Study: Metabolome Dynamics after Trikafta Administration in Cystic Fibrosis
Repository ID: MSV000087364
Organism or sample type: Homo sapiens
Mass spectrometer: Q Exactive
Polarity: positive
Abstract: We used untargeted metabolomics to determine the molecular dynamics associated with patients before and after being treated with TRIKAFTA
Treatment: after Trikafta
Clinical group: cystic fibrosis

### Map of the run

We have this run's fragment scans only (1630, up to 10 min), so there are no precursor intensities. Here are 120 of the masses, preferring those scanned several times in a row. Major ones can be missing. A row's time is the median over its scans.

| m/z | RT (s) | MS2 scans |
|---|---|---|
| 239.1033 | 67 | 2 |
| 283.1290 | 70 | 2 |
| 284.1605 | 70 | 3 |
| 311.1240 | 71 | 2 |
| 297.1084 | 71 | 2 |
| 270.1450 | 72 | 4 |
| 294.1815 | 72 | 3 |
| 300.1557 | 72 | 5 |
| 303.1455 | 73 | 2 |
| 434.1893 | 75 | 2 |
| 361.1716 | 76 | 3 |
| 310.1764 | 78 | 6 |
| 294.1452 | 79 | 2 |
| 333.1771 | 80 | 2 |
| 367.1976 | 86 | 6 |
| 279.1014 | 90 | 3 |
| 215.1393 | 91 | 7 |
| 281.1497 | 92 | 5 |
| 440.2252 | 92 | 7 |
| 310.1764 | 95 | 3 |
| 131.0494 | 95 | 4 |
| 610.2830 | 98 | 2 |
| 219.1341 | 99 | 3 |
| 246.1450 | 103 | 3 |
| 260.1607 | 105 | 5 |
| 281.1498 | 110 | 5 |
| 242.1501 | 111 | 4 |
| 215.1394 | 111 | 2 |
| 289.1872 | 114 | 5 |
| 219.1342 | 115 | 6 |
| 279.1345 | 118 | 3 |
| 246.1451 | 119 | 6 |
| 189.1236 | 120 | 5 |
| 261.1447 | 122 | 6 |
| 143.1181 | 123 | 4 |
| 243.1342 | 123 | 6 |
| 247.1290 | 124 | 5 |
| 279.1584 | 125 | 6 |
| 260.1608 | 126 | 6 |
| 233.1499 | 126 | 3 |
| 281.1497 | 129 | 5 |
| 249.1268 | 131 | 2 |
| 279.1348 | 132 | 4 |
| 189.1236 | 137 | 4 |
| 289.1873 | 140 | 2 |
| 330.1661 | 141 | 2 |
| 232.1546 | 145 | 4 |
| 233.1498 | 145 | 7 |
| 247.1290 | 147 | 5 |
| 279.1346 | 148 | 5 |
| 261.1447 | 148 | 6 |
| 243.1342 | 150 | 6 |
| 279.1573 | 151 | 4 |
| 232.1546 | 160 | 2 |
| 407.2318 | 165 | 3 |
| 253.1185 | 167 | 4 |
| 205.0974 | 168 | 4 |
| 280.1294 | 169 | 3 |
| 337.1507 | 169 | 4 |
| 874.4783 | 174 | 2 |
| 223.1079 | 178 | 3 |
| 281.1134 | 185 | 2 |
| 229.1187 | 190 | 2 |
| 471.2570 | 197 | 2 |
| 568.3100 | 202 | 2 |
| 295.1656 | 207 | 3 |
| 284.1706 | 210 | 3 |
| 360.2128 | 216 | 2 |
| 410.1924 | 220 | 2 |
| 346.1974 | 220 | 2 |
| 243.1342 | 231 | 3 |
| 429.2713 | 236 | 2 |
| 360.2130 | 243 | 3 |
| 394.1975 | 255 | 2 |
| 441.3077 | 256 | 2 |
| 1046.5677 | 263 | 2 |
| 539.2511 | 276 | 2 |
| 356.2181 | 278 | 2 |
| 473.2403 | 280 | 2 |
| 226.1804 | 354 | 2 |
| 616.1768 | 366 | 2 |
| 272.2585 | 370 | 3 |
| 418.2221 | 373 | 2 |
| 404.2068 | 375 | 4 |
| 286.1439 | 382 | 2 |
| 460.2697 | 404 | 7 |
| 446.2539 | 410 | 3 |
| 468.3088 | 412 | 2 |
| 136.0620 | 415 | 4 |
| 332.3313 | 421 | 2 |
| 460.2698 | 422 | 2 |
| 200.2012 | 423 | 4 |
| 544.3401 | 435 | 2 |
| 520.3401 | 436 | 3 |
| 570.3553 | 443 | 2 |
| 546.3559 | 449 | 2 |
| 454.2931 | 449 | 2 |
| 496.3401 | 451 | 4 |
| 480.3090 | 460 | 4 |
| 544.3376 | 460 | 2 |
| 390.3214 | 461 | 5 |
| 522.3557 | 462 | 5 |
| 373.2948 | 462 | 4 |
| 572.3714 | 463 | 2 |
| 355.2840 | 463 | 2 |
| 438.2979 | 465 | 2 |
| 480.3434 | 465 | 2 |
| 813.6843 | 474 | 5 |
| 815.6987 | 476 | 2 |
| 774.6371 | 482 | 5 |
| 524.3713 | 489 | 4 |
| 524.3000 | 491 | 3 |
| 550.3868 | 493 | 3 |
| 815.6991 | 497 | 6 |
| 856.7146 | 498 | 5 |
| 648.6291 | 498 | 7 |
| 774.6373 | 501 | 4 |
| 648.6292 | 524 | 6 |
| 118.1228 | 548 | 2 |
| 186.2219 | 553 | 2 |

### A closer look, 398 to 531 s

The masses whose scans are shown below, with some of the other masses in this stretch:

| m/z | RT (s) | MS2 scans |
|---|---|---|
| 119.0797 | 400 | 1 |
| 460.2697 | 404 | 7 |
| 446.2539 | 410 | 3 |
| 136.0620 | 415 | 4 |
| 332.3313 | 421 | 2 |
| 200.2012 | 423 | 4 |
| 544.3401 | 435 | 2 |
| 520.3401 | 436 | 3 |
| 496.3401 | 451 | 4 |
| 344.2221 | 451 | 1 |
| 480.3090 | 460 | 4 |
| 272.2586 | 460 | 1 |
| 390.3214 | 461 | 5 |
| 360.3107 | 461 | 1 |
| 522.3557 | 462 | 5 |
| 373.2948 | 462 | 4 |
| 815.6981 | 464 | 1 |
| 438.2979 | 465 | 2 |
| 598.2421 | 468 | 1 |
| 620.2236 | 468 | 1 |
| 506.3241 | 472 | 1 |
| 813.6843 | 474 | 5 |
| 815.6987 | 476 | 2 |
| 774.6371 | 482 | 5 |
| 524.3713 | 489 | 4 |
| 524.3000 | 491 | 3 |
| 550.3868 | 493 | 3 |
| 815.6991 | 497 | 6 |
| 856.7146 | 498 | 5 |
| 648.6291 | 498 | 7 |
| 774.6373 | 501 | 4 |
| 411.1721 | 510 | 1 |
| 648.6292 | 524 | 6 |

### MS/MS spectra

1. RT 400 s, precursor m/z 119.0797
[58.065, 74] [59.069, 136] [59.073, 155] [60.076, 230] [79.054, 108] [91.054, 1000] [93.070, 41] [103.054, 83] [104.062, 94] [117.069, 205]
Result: Unassigned.

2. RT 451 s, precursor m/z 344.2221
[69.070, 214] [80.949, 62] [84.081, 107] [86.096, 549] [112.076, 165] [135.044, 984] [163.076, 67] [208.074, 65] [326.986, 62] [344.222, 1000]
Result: Formula C21H29NO3, ion [M+H]+. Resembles Piperolein B (C(CCCCCC=Cc1ccc2c(c1)OCO2)C(=O)N1CCCCC1) but not peak for peak; possibly an isomer. Compound class: Benzodioxoles.
Peaks: m/z 69.070 C5H9+ | m/z 84.081 C5H10N+ | m/z 86.096 C5H12N+ | m/z 112.076 C6H10NO+ | m/z 135.044 C8H7O2+ | m/z 344.222 C21H30NO3+ precursor

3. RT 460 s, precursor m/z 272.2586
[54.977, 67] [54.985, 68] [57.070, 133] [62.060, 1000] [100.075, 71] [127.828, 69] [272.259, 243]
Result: N-acylethanolamine; NAE 14:0; C16H33NO2; [M+H]+.
Peaks: m/z 57.070 C4H9+ | m/z 62.060 C2H8NO+ | m/z 100.075 C5H10NO+ | m/z 272.259 C16H34NO2+ precursor

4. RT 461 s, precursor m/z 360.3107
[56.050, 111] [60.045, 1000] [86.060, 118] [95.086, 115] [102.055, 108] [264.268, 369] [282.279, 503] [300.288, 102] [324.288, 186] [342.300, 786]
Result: Lipid Cer 20:0;O3 (C20H41NO4, [M+H]+), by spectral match. Belongs to ceramide.
Peaks: m/z 56.050 C3H6N+ | m/z 60.045 C2H6NO+ | m/z 86.060 C4H8NO+ | m/z 95.086 C7H11+ | m/z 102.055 C4H8NO2+ | m/z 264.268 C18H34N+ | m/z 282.279 C18H36NO+ loss of C2H6O3 | m/z 342.300 C20H40NO3+ loss of H2O

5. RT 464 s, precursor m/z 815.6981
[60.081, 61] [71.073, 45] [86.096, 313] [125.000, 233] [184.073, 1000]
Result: SM 42:1;O2, C47H95N2O6P, [M+H]+; sphingomyelin by its class-specific fragments. Sum composition; the individual chains are not resolved.
Peaks: m/z 60.081 C3H10N+ | m/z 86.096 C5H12N+ | m/z 125.000 C2H6O4P+ | m/z 184.073 C5H15NO4P+

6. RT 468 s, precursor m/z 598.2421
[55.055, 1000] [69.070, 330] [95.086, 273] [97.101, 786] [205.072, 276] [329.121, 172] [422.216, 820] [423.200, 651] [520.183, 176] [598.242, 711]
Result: C26H34F3N7O4S, seen as [M+H]+. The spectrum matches Elexacaftor, Cc1nn(C)cc1S(=O)(=O)NC(=O)c1ccc(-n2ccc(OCC(C)(C)C(F)(F)F)n2)nc1N1CC(C)CC1(C)C (MSI level 2).
Peaks: m/z 55.055 C4H7+ | m/z 69.070 C5H9+ | m/z 95.086 C7H11+ | m/z 97.101 C7H13+ | m/z 520.183 C24H28F2N5O4S+ loss of C2H7FN2 | m/z 598.242 C26H35F3N7O4S+ precursor

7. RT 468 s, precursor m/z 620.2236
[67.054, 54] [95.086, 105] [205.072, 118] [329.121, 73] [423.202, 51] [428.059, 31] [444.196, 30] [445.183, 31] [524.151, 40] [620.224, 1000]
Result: Elutes with scan 6, and together they fit one molecule, C26H34F3N7O4S, as [M+H]+ there and [M+Na]+ here. Formula C26H34F3N7O4S, ion [M+Na]+. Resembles Elexacaftor (Cc1nn(C)cc1S(=O)(=O)NC(=O)c1ccc(-n2ccc(OCC(C)(C)C(F)(F)F)n2)nc1N1CC(C)CC1(C)C) but not peak for peak; possibly an isomer.
Peaks: m/z 67.054 C5H7+ | m/z 95.086 C7H11+ | m/z 205.072 C9H9N4O2+ | m/z 428.059 C17H13F2N5NaO3S+ | m/z 620.224 C26H34F3N7NaO4S+ precursor

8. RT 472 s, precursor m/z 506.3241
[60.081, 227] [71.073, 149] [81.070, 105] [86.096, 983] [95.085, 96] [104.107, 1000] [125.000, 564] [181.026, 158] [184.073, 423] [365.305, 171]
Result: Ion formula C25H49NO7P+; adduct and structure open. (p = 1.00). Class: Glycerophospholipids.
Peaks: m/z 60.081 C3H10N+ | m/z 81.070 C6H9+ | m/z 86.096 C5H12N+ | m/z 95.085 C7H11+ | m/z 104.107 C5H14NO+ | m/z 125.000 C2H6O4P+ | m/z 181.026 C5H10O5P+ | m/z 184.073 C5H15NO4P+ | m/z 365.305 C23H41O3+

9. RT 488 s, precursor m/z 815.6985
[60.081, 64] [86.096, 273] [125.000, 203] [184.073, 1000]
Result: sphingomyelin; SM 42:1;O2; C47H95N2O6P; [M+H]+. Sum composition; the individual chains are not resolved.
Peaks: m/z 60.081 C3H10N+ | m/z 86.096 C5H12N+ | m/z 125.000 C2H6O4P+ | m/z 184.073 C5H15NO4P+

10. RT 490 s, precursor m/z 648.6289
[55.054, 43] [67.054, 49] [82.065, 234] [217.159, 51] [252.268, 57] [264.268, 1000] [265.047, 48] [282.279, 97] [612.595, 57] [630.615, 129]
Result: Level 3: Cer 18:1;O2/24:1 | C42H81NO3 | [M+H]+. Double-bond positions are not determined.
Peaks: m/z 55.054 C4H7+ | m/z 67.054 C5H7+ | m/z 82.065 C5H8N+ | m/z 217.159 C15H21O+ | m/z 252.268 C17H34N+ | m/z 264.268 C18H34N+ | m/z 282.279 C18H36NO+

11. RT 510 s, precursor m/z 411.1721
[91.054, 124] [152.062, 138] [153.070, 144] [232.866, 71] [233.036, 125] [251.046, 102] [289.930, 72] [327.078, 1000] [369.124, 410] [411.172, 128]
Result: Formula C24H27O4P, ion [M+H]+. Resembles Bis(2-isopropylphenyl) phenyl phosphate (CC(C)c1ccccc1OP(=O)(Oc1ccccc1)Oc1ccccc1C(C)C) but not peak for peak; possibly an isomer.
Peaks: m/z 91.054 C7H7+ | m/z 152.062 C12H8+• | m/z 153.070 C12H9+ | m/z 233.036 C12H10O3P+ | m/z 251.046 C12H12O4P+ | m/z 327.078 C18H16O4P+ loss of C6H12 | m/z 369.124 C21H22O4P+ loss of C3H6 | m/z 411.172 C24H28O4P+ precursor

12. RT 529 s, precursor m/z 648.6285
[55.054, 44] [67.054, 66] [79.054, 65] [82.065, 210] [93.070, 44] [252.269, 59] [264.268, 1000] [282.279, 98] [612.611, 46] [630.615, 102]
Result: Cer 18:1;O2/24:1, C42H81NO3, [M+H]+; ceramide by its class-specific fragments.
Peaks: m/z 55.054 C4H7+ | m/z 67.054 C5H7+ | m/z 79.054 C6H7+ | m/z 82.065 C5H8N+ | m/z 93.070 C7H9+ | m/z 252.269 C17H34N+ | m/z 264.268 C18H34N+ | m/z 282.279 C18H36NO+

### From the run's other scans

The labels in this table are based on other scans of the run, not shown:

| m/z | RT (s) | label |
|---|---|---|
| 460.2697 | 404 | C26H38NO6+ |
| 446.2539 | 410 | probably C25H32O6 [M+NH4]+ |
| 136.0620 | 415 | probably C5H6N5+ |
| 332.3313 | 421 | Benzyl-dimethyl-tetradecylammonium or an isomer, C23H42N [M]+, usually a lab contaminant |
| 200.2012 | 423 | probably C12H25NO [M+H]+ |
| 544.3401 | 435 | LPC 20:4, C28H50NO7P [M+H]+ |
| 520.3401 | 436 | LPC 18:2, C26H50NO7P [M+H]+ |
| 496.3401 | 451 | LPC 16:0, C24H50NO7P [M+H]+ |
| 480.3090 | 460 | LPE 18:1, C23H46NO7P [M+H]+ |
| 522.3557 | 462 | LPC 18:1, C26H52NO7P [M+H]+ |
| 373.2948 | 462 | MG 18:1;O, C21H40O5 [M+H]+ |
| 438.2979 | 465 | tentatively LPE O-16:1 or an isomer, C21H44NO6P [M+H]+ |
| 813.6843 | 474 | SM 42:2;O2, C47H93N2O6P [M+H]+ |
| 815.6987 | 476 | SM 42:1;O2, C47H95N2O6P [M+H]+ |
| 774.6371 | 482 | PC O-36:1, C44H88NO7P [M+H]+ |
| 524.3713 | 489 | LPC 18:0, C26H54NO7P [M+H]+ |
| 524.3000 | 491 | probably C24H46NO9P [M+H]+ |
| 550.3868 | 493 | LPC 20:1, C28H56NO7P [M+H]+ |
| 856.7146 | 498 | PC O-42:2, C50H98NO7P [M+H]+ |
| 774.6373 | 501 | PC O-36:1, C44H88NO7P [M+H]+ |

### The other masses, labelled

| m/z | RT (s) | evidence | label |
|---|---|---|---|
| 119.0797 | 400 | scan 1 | unlabelled |
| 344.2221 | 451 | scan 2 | tentatively Piperolein B or an isomer, C21H29NO3 [M+H]+ |
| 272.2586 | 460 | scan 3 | NAE 14:0, C16H33NO2 [M+H]+ |
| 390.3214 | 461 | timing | probably [M+NH4]+ of the molecule that gives 373.2948 (MG 18:1;O) |
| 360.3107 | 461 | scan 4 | putatively Cer 20:0;O3, C20H41NO4 [M+H]+ |
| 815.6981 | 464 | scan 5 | SM 42:1;O2, C47H95N2O6P [M+H]+ |
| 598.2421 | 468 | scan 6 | putatively Elexacaftor, C26H34F3N7O4S [M+H]+ |
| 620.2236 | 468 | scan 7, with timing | probably [M+Na]+ of the molecule that gives 598.2421 (putatively Elexacaftor) |
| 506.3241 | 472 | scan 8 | C25H49NO7P+ |
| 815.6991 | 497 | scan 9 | SM 42:1;O2, C47H95N2O6P [M+H]+ |
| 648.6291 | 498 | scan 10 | Cer 18:1;O2/24:1, C42H81NO3 [M+H]+ |
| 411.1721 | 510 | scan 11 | tentatively Bis(2-isopropylphenyl) phenyl phosphate or an isomer, C24H27O4P [M+H]+, usually a lab contaminant |
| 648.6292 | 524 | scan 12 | Cer 18:1;O2/24:1, C42H81NO3 [M+H]+ |

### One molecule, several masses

- At 462 s, 2 masses probably come from one molecule, MG 18:1;O (C21H40O5): 373.2948 [M+H]+ and 390.3214 [M+NH4]+.
- At 468 s, 2 masses probably come from one molecule, putatively Elexacaftor (C26H34F3N7O4S): 598.2421 [M+H]+ and 620.2236 [M+Na]+.